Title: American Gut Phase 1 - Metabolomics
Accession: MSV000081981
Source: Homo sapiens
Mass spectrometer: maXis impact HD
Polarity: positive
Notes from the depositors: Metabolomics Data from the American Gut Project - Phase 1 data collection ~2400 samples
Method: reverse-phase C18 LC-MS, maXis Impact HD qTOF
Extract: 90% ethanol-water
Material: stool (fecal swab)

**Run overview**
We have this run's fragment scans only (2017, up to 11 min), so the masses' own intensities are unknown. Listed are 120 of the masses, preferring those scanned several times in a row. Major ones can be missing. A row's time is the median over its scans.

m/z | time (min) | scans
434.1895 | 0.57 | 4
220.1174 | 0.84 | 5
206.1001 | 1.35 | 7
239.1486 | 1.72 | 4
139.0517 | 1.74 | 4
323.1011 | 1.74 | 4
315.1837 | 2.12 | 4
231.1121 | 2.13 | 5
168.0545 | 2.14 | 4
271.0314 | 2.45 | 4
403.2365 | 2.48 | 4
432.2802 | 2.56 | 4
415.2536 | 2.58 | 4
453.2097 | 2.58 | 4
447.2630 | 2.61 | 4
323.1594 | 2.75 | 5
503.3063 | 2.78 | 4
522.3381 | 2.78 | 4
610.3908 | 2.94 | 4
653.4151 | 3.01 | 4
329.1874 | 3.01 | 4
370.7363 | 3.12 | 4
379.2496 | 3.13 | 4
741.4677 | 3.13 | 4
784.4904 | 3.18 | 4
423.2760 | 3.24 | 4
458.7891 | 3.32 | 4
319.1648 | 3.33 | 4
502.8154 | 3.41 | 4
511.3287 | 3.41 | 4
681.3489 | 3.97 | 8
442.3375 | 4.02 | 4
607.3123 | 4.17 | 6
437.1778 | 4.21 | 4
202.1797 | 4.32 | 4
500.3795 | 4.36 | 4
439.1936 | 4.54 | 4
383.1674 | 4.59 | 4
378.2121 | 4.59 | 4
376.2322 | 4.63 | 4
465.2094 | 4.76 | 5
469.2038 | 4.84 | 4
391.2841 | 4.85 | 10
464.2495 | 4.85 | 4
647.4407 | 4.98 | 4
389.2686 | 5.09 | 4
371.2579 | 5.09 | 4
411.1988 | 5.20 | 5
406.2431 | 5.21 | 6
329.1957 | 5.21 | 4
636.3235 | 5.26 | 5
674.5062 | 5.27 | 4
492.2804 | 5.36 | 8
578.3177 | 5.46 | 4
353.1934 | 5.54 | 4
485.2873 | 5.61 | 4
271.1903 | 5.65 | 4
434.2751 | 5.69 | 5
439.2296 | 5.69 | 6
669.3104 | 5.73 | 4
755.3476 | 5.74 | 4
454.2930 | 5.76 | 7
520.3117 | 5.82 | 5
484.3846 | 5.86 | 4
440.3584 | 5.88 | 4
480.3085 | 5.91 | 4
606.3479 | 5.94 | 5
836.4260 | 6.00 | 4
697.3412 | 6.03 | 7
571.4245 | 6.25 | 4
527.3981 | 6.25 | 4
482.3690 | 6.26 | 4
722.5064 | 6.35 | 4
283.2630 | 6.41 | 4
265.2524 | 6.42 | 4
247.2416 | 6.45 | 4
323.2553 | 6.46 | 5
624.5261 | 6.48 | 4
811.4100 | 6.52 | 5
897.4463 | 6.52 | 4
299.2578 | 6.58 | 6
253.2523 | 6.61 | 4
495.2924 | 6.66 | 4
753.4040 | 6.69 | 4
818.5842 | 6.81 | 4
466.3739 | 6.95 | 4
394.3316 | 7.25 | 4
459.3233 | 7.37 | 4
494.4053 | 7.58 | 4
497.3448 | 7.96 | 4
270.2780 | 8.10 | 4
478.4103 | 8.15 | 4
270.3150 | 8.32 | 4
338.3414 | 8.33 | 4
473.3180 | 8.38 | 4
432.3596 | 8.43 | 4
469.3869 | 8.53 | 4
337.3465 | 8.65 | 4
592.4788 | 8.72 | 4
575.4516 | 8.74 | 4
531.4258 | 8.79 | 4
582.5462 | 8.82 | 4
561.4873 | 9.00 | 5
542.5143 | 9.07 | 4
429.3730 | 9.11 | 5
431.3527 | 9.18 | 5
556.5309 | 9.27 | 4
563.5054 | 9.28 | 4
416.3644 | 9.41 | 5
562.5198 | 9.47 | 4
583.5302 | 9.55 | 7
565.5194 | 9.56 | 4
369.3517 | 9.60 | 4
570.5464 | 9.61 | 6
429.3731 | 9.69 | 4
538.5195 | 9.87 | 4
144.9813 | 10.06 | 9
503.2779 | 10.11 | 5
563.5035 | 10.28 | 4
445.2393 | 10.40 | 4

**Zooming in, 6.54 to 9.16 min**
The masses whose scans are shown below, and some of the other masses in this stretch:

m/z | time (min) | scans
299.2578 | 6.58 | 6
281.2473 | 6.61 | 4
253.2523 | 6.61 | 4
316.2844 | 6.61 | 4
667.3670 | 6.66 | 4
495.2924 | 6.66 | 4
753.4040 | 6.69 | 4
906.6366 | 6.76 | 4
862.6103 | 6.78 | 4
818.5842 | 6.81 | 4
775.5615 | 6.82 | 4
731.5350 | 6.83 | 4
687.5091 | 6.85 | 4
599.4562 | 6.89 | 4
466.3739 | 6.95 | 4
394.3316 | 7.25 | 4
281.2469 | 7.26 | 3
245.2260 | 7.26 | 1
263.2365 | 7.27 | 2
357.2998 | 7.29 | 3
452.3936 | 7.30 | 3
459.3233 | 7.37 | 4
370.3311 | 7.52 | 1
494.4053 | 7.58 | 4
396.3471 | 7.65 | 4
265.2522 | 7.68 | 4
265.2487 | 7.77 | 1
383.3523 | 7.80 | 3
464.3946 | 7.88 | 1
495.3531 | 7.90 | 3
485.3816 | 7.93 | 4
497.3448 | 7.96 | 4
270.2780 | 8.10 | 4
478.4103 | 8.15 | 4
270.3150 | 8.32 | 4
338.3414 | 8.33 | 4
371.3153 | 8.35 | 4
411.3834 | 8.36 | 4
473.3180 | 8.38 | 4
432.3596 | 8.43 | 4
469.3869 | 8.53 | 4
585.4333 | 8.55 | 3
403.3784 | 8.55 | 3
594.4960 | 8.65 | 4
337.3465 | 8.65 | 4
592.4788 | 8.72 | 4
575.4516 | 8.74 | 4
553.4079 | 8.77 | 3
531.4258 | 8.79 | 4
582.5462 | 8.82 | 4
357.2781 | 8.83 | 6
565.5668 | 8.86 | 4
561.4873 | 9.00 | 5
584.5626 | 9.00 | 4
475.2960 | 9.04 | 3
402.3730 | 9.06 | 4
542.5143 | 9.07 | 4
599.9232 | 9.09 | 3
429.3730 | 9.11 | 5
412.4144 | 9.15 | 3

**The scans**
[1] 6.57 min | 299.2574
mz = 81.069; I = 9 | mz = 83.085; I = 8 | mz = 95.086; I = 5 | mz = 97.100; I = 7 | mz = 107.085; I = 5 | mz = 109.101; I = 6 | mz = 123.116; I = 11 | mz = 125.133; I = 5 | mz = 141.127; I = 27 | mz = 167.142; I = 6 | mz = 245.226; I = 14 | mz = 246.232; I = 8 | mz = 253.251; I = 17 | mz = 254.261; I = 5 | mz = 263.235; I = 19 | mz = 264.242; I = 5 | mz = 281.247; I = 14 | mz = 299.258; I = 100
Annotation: The ion is C18H35O3+.
Annotated peaks:
- m/z 81.069 C6H9+
- m/z 83.085 C6H11+
- m/z 95.086 C7H11+
- m/z 97.100 C7H13+
- m/z 107.085 C8H11+
- m/z 109.101 C8H13+
- m/z 123.116 C9H15+
- m/z 141.127 C9H17O+
- m/z 245.226 C18H29+ (loss of 3 H2O)
- m/z 253.251 C17H33O+ (loss of CH2O2)
- m/z 263.235 C18H31O+ (loss of 2 H2O)
- m/z 281.247 C18H33O2+ (loss of H2O)
- m/z 299.258 C18H35O3+ precursor

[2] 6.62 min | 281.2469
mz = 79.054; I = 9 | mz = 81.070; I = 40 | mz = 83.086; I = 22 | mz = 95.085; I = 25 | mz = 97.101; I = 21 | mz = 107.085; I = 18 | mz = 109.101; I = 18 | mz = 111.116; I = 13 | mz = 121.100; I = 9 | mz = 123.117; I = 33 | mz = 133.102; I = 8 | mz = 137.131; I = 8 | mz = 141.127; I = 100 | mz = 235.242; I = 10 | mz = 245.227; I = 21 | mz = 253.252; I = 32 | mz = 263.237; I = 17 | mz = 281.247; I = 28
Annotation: The ion is C18H33O2+.
Annotated peaks:
- m/z 79.054 C6H7+
- m/z 81.070 C6H9+
- m/z 83.086 C6H11+
- m/z 95.085 C7H11+
- m/z 97.101 C7H13+
- m/z 107.085 C8H11+
- m/z 109.101 C8H13+
- m/z 111.116 C8H15+
- m/z 123.117 C9H15+
- m/z 141.127 C9H17O+
- m/z 235.242 C17H31+ (loss of CH2O2)
- m/z 245.227 C18H29+ (loss of 2 H2O)
- m/z 253.252 C17H33O+ (loss of CO)
- m/z 263.237 C18H31O+ (loss of H2O)
- m/z 281.247 C18H33O2+ precursor

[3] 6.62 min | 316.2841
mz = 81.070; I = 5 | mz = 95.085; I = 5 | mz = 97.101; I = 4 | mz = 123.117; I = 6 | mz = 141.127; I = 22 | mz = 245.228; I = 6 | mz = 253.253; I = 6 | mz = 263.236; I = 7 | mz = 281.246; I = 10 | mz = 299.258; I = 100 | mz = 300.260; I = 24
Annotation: The ion is C18H38NO3+. Likely class: Fatty Acyls.
Annotated peaks:
- m/z 81.070 C6H9+
- m/z 95.085 C7H11+
- m/z 97.101 C7H13+
- m/z 123.117 C9H15+
- m/z 141.127 C9H17O+
- m/z 253.253 C17H33O+ (loss of CH5NO2)
- m/z 263.236 C18H31O+ (loss of 2 H2O + NH3)
- m/z 281.246 C18H33O2+ (loss of H2O + NH3)
- m/z 299.258 C18H35O3+ (loss of NH3)

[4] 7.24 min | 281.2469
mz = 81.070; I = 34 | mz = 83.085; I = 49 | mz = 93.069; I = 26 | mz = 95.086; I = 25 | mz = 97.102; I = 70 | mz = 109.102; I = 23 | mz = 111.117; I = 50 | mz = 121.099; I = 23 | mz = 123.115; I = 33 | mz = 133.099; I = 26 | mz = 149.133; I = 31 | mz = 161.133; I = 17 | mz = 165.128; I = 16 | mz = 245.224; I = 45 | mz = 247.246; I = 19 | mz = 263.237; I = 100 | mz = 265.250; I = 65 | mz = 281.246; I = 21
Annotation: The ion is C18H33O2+.
Annotated peaks:
- m/z 81.070 C6H9+
- m/z 83.085 C6H11+
- m/z 93.069 C7H9+
- m/z 95.086 C7H11+
- m/z 97.102 C7H13+
- m/z 109.102 C8H13+
- m/z 111.117 C8H15+
- m/z 149.133 C11H17+
- m/z 165.128 C11H17O+
- m/z 263.237 C18H31O+ (loss of H2O)
- m/z 281.246 C18H33O2+ precursor

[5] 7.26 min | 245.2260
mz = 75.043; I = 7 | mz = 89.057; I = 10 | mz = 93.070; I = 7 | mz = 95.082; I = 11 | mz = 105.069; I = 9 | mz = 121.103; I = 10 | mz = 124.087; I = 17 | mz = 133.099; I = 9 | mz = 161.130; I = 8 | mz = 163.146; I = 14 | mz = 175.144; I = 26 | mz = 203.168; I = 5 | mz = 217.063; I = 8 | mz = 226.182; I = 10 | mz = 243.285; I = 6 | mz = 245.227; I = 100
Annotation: The ion is C18H29+.

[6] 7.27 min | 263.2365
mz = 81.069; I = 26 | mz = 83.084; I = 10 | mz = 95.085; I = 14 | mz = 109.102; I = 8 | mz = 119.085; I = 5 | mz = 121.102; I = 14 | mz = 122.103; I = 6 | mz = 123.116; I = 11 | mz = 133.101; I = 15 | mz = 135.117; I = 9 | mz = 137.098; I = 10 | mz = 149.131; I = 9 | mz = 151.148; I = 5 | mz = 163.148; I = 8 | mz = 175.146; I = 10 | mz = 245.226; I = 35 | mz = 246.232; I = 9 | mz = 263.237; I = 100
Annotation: The ion is C18H31O+. Likely class: Fatty Acyls.
Annotated peaks:
- m/z 81.069 C6H9+
- m/z 95.085 C7H11+
- m/z 119.085 C9H11+
- m/z 121.102 C9H13+
- m/z 123.116 C9H15+
- m/z 135.117 C10H15+
- m/z 149.131 C11H17+
- m/z 151.148 C11H19+
- m/z 163.148 C12H19+
- m/z 245.226 C18H29+ (loss of H2O)
- m/z 263.237 C18H31O+ precursor

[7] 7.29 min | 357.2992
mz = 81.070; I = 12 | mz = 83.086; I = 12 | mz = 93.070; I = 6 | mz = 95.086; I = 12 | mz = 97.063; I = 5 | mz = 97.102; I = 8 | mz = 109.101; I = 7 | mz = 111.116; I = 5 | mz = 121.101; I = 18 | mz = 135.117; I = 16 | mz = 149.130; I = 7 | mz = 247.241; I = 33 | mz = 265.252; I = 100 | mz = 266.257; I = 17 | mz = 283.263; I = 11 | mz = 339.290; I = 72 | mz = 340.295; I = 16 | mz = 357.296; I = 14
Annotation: Lipid MG 18:1 (C21H40O4, [M+H]+), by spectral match. Compound class: monoacylglycerol.
Annotated peaks:
- m/z 81.070 C6H9+
- m/z 83.086 C6H11+
- m/z 93.070 C7H9+
- m/z 95.086 C7H11+
- m/z 97.102 C7H13+
- m/z 109.101 C8H13+
- m/z 111.116 C8H15+
- m/z 121.101 C9H13+
- m/z 135.117 C10H15+
- m/z 247.241 C18H31+
- m/z 265.252 C18H33O+ (loss of C3H8O3)
- m/z 283.263 C18H35O2+ (loss of C3H6O2)
- m/z 339.290 C21H39O3+ (loss of H2O)
- m/z 357.296 C21H41O4+ precursor

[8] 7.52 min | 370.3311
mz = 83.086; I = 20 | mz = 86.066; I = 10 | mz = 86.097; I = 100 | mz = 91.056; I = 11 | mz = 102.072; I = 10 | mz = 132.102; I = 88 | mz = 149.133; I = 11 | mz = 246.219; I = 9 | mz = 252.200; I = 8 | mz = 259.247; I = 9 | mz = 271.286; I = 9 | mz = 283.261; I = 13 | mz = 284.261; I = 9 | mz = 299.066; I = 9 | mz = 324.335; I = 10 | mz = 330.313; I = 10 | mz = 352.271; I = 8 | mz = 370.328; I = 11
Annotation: The ion is C22H44NO3+.
Annotated peaks:
- m/z 83.086 C6H11+
- m/z 86.097 C5H12N+
- m/z 132.102 C6H14NO2+
- m/z 283.261 C18H35O2+ (loss of C4H9NO)
- m/z 370.328 C22H44NO3+ precursor

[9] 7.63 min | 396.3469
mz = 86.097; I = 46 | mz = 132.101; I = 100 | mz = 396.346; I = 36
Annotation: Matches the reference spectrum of FA 18:1 amide of leucine: C24H45NO3, ion [M+H]+. Belongs to N-acyl amide.
Annotated peaks:
- m/z 86.097 C5H12N+
- m/z 132.101 C6H14NO2+
- m/z 396.346 C24H46NO3+ precursor

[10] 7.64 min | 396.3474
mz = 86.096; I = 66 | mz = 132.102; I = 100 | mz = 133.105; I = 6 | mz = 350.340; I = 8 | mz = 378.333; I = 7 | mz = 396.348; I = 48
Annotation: C24H45NO3, seen as [M+H]+: FA 18:1 amide of leucine. (N-acyl amide).
Annotated peaks:
- m/z 86.096 C5H12N+
- m/z 132.102 C6H14NO2+
- m/z 350.340 C23H44NO+ (loss of CH2O2)
- m/z 396.348 C24H46NO3+ precursor

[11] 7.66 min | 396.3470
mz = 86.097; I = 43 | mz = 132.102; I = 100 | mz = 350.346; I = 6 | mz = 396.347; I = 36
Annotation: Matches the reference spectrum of FA 18:1 amide of leucine: C24H45NO3, ion [M+H]+. Belongs to N-acyl amide.
Annotated peaks:
- m/z 86.097 C5H12N+
- m/z 132.102 C6H14NO2+
- m/z 396.347 C24H46NO3+ precursor

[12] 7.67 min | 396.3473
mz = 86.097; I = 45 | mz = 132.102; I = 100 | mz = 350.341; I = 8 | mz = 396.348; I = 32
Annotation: C24H45NO3, seen as [M+H]+: FA 18:1 amide of leucine. Class: N-acyl amide.
Annotated peaks:
- m/z 86.097 C5H12N+
- m/z 132.102 C6H14NO2+
- m/z 350.341 C23H44NO+ (loss of CH2O2)
- m/z 396.348 C24H46NO3+ precursor

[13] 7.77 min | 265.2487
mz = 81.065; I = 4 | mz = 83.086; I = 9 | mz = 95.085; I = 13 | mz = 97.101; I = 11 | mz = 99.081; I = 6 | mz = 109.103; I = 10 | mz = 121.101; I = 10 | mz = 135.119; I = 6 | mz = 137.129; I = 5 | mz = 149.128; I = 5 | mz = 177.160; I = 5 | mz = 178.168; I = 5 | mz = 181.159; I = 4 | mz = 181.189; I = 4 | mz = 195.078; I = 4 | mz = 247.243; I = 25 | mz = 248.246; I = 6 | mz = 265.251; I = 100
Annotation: By mass alone: 149.128 C6H17N2O2+.

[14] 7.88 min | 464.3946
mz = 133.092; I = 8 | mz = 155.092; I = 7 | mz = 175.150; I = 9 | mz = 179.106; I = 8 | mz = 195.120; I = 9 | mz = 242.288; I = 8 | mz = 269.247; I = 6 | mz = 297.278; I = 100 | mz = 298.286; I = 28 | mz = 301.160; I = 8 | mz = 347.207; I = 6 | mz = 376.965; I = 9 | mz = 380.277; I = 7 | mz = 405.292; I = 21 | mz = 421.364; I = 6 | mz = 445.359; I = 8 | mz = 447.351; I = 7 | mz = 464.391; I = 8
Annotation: By mass alone: 155.092 C6H11N4O+.

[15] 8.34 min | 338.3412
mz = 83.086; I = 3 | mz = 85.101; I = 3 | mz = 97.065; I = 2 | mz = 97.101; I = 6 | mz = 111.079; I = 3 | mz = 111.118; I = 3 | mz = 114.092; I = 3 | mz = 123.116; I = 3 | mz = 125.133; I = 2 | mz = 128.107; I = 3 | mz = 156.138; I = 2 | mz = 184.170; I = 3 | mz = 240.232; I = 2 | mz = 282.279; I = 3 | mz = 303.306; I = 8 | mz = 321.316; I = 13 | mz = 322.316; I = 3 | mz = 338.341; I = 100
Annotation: Likely formula C22H43NO ([M+H]+, ion C22H44NO+). Likely class: Fatty Acyls.
Annotated peaks:
- m/z 83.086 C6H11+
- m/z 85.101 C6H13+
- m/z 97.065 C6H9O+
- m/z 97.101 C7H13+
- m/z 111.079 C7H11O+
- m/z 114.092 C6H12NO+
- m/z 123.116 C9H15+
- m/z 125.133 C9H17+
- m/z 128.107 C7H14NO+
- m/z 156.138 C9H18NO+
- m/z 184.170 C11H22NO+
- m/z 240.232 C15H30NO+ (loss of C7H14)
- m/z 282.279 C18H36NO+ (loss of C4H8)
- m/z 321.316 C22H41O+ (loss of NH3)
- m/z 338.341 C22H44NO+ precursor

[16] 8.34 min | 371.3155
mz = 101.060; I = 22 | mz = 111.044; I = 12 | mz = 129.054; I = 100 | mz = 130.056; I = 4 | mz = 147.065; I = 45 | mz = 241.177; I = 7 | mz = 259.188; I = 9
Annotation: Level 3: C22H42O4 | [M+H]+ | Di(2-ethylhexyl) adipate or isomer | CCCCC(CC)COC(=O)CCCCC(=O)OCC(CC)CCCC. Class: Lipids and lipid-like molecules / Fatty Acyls.
Annotated peaks:
- m/z 101.060 C5H9O2+
- m/z 111.044 C6H7O2+
- m/z 129.054 C6H9O3+
- m/z 147.065 C6H11O4+
- m/z 259.188 C14H27O4+

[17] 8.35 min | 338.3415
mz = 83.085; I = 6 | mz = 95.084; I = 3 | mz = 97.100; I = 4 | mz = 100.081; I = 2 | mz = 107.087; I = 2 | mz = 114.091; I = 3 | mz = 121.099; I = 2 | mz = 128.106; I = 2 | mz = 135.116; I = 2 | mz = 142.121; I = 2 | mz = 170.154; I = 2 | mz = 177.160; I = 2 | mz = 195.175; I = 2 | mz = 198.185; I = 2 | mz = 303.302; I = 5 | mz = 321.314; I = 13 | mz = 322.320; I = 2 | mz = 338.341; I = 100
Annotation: Likely formula C22H43NO ([M+H]+, ion C22H44NO+). Likely class: Fatty Acyls.
Annotated peaks:
- m/z 83.085 C6H11+
- m/z 95.084 C7H11+
- m/z 114.091 C6H12NO+
- m/z 128.106 C7H14NO+
- m/z 135.116 C10H15+
- m/z 170.154 C10H20NO+
- m/z 195.175 C13H23O+
- m/z 198.185 C12H24NO+
- m/z 321.314 C22H41O+ (loss of NH3)
- m/z 338.341 C22H44NO+ precursor

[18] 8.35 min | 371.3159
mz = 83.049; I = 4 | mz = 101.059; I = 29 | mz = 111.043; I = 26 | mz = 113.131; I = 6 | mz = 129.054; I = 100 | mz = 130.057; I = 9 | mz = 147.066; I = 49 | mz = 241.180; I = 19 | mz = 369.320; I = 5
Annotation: Tentative: Di(2-ethylhexyl) adipate (C22H42O4, [M+H]+), CCCCC(CC)COC(=O)CCCCC(=O)OCC(CC)CCCC, or a close isomer. Class: Lipids and lipid-like molecules > Fatty Acyls.
Annotated peaks:
- m/z 83.049 C5H7O+
- m/z 101.059 C5H9O2+
- m/z 111.043 C6H7O2+
- m/z 129.054 C6H9O3+
- m/z 147.066 C6H11O4+
- m/z 241.180 C14H25O3+

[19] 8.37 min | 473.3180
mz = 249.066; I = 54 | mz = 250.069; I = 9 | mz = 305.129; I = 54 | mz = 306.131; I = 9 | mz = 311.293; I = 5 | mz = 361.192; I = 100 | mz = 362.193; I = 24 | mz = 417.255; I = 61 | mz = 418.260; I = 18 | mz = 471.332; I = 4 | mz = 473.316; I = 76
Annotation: Likely formula C29H45O3P ([M+H]+, ion C29H46O3P+). Likely class: Benzene and substituted derivatives.
Ranked candidates for C29H45O3P [M+H]+:
- CC(C)(C)c1ccc(OP(C)(=O)Oc2ccc(C(C)(C)C)cc2C(C)(C)C)c(C(C)(C)C)c1 25%
- bis(2,4-ditert-butylphenyl) methyl phosphite, COP(Oc1ccc(C(C)(C)C)cc1C(C)(C)C)Oc1ccc(C(C)(C)C)cc1C(C)(C)C 14%
- Cc1cc(C(C)(C)C)c(OP(O)Oc2ccc(C(C)(C)C)cc2C(C)(C)C)c(C(C)(C)C)c1 11%
- none of these 50%
Annotated peaks:
- m/z 249.066 C13H14O3P+
- m/z 305.129 C17H22O3P+
- m/z 361.192 C21H30O3P+
- m/z 417.255 C25H38O3P+ (loss of C4H8)
- m/z 473.316 C29H46O3P+ precursor

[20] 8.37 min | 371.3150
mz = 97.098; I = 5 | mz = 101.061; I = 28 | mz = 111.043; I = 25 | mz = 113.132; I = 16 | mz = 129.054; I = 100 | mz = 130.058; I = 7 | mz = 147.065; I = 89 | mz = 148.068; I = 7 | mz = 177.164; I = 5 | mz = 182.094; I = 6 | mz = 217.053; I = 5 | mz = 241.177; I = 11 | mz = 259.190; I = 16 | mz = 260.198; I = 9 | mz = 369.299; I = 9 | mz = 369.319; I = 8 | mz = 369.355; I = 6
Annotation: Level 3: C22H42O4 | [M+H]+ | Di(2-ethylhexyl) adipate or isomer | CCCCC(CC)COC(=O)CCCCC(=O)OCC(CC)CCCC. Compound class: Fatty Acyls.
Annotated peaks:
- m/z 111.043 C6H7O2+
- m/z 129.054 C6H9O3+
- m/z 147.065 C6H11O4+
- m/z 259.190 C14H27O4+

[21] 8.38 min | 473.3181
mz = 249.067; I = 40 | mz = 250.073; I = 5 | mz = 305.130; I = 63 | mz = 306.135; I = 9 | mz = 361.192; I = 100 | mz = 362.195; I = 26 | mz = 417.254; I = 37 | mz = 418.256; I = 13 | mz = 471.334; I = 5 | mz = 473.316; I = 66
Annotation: Likely formula C29H45O3P ([M+H]+, ion C29H46O3P+). Likely class: Benzene and substituted derivatives.
Ranked candidates for C29H45O3P [M+H]+:
- CC(C)(C)c1ccc(OP(C)(=O)Oc2ccc(C(C)(C)C)cc2C(C)(C)C)c(C(C)(C)C)c1 25%
- bis(2,4-ditert-butylphenyl) methyl phosphite, COP(Oc1ccc(C(C)(C)C)cc1C(C)(C)C)Oc1ccc(C(C)(C)C)cc1C(C)(C)C 14%
- Cc1cc(C(C)(C)C)c(OP(O)Oc2ccc(C(C)(C)C)cc2C(C)(C)C)c(C(C)(C)C)c1 11%
- none of these 50%
Annotated peaks:
- m/z 249.067 C13H14O3P+
- m/z 305.130 C17H22O3P+
- m/z 361.192 C21H30O3P+
- m/z 417.254 C25H38O3P+ (loss of C4H8)
- m/z 473.316 C29H46O3P+ precursor

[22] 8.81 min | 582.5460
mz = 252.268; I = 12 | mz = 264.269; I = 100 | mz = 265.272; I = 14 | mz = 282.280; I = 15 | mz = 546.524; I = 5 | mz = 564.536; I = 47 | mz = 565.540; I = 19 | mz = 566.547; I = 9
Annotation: Likely formula C36H71NO4 ([M+H]+, ion C36H72NO4+). Likely class: Sphingolipids.
Annotated peaks:
- m/z 252.268 C17H34N+
- m/z 264.269 C18H34N+
- m/z 546.524 C36H68NO2+ (loss of 2 H2O)
- m/z 564.536 C36H70NO3+ (loss of H2O)

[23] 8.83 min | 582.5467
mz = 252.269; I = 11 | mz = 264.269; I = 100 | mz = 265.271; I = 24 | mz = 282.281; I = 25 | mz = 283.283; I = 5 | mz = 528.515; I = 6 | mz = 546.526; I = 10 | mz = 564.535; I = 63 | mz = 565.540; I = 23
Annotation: Likely formula C36H71NO4 ([M+H]+, ion C36H72NO4+). Likely class: Sphingolipids.
Annotated peaks:
- m/z 252.269 C17H34N+
- m/z 264.269 C18H34N+
- m/z 528.515 C36H66NO+ (loss of 3 H2O)
- m/z 546.526 C36H68NO2+ (loss of 2 H2O)
- m/z 564.535 C36H70NO3+ (loss of H2O)

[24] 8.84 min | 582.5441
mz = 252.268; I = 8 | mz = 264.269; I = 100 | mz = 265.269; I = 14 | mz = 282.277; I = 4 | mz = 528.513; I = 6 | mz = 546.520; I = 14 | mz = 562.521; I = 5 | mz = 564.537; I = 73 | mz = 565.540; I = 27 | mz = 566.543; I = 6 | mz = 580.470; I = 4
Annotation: Likely formula C36H71NO4 ([M+H]+, ion C36H72NO4+). Likely class: Sphingolipids.
Annotated peaks:
- m/z 252.268 C17H34N+
- m/z 264.269 C18H34N+
- m/z 282.277 C18H36NO+
- m/z 528.513 C36H66NO+ (loss of 3 H2O)
- m/z 546.520 C36H68NO2+ (loss of 2 H2O)
- m/z 564.537 C36H70NO3+ (loss of H2O)

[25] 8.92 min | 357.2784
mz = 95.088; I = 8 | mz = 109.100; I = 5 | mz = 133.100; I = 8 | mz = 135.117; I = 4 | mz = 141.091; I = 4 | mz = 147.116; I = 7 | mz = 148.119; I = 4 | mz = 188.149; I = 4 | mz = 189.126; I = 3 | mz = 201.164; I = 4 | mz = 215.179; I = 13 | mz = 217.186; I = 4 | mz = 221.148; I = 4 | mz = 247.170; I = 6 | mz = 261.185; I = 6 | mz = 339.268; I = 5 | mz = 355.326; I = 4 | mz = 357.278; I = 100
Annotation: The ion is C24H37O2+.
Annotated peaks:
- m/z 109.100 C8H13+
- m/z 135.117 C10H15+
- m/z 141.091 C8H13O2+
- m/z 147.116 C11H15+
- m/z 189.126 C13H17O+
- m/z 201.164 C15H21+
- m/z 215.179 C16H23+
- m/z 247.170 C16H23O2+
- m/z 261.185 C17H25O2+ (loss of C7H12)
- m/z 339.268 C24H35O+ (loss of H2O)
- m/z 357.278 C24H37O2+ precursor

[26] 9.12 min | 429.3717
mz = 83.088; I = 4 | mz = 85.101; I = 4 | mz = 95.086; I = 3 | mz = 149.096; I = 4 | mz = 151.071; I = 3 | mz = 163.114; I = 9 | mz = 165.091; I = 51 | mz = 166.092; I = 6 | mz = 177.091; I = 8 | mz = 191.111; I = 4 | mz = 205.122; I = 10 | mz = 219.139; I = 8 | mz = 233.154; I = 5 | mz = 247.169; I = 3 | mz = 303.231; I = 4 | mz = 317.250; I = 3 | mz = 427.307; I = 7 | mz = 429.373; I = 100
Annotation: The ion is C29H49O2+. Likely class: Prenol lipids.
Ranked candidates for C29H48O2 [M+H]+:
- Cc1c(C)c2c(c(C)c1O)CCC(C)(C=CCC(C)CCCC(C)CCCC(C)C)O2 26%
- none of these 74%
Annotated peaks:
- m/z 85.101 C6H13+
- m/z 149.096 C10H13O+
- m/z 165.091 C10H13O2+
- m/z 177.091 C11H13O2+
- m/z 205.122 C13H17O2+
- m/z 233.154 C15H21O2+
- m/z 247.169 C16H23O2+
- m/z 303.231 C20H31O2+
- m/z 429.373 C29H49O2+ precursor

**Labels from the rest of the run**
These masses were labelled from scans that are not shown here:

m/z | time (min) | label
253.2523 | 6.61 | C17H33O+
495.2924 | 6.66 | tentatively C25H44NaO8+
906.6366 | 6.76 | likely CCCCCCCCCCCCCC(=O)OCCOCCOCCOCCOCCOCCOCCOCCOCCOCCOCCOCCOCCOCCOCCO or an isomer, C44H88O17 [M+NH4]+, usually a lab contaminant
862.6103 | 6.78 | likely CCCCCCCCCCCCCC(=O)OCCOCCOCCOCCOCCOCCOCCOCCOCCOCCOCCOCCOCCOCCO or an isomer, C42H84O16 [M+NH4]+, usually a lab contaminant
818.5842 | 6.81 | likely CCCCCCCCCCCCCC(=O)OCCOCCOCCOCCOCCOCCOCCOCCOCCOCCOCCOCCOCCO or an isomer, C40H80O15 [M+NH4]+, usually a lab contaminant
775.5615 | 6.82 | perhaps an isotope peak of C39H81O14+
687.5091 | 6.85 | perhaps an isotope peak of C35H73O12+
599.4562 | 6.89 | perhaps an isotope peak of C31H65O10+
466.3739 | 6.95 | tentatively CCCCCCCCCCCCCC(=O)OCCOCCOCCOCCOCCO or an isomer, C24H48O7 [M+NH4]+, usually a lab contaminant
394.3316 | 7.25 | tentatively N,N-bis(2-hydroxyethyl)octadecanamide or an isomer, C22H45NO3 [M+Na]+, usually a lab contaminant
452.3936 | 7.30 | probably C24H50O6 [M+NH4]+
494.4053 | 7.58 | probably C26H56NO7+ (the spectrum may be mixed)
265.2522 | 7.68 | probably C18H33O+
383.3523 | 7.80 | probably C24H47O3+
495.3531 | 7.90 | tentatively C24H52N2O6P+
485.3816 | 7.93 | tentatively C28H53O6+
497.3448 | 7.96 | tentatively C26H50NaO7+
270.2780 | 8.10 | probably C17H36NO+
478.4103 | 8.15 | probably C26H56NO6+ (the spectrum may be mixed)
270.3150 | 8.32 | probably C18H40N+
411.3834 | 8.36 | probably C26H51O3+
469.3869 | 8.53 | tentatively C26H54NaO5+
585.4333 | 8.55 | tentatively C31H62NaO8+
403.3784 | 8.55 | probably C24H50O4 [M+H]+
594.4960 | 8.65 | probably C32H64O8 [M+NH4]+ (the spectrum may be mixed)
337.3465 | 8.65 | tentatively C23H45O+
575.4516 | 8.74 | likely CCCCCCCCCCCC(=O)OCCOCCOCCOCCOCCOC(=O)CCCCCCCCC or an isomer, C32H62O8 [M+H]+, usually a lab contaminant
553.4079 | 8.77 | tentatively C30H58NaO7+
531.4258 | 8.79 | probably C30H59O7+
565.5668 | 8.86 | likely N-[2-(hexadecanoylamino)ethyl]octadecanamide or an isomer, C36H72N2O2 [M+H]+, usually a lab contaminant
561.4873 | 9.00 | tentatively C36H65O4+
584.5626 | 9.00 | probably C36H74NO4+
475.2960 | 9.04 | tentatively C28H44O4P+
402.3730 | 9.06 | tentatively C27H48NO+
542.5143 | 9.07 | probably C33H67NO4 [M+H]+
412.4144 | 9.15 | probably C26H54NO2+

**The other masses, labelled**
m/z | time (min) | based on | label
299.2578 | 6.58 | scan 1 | C18H35O3+
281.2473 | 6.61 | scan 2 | C18H33O2+
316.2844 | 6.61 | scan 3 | C18H38NO3+
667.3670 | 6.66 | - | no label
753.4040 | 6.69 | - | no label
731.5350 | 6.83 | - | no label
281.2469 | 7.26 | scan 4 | C18H33O2+
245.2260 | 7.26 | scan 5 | probably C18H29+
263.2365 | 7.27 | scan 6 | C18H31O+
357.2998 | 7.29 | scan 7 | putatively MG 18:1, C21H40O4 [M+H]+
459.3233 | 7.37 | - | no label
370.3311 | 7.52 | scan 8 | C22H44NO3+
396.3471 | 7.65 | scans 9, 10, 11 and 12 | putatively FA 18:1 amide of leucine, C24H45NO3 [M+H]+
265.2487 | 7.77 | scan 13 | no label
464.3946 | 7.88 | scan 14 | no label
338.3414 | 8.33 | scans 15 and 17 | probably C22H43NO [M+H]+
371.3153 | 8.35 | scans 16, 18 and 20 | tentatively Di(2-ethylhexyl) adipate or an isomer, C22H42O4 [M+H]+, usually a lab contaminant
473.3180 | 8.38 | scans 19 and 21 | probably C29H45O3P [M+H]+
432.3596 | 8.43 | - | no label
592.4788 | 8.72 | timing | probably [M+NH4]+ of the molecule that gives 575.4516 (C32H62O8), usually a lab contaminant
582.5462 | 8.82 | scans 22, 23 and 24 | probably C36H71NO4 [M+H]+
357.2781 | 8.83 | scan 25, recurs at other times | C24H37O2+ (perhaps background, or a peak's tail)
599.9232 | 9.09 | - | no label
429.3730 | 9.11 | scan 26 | C29H49O2+

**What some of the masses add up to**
- At 8.74 min, 2 masses probably come from one molecule, likely CCCCCCCCCCCC(=O)OCCOCCOCCOCCOCCOC(=O)CCCCCCCCC or an isomer (C32H62O8), usually a lab contaminant: 575.4516 [M+H]+ and 592.4788 [M+NH4]+.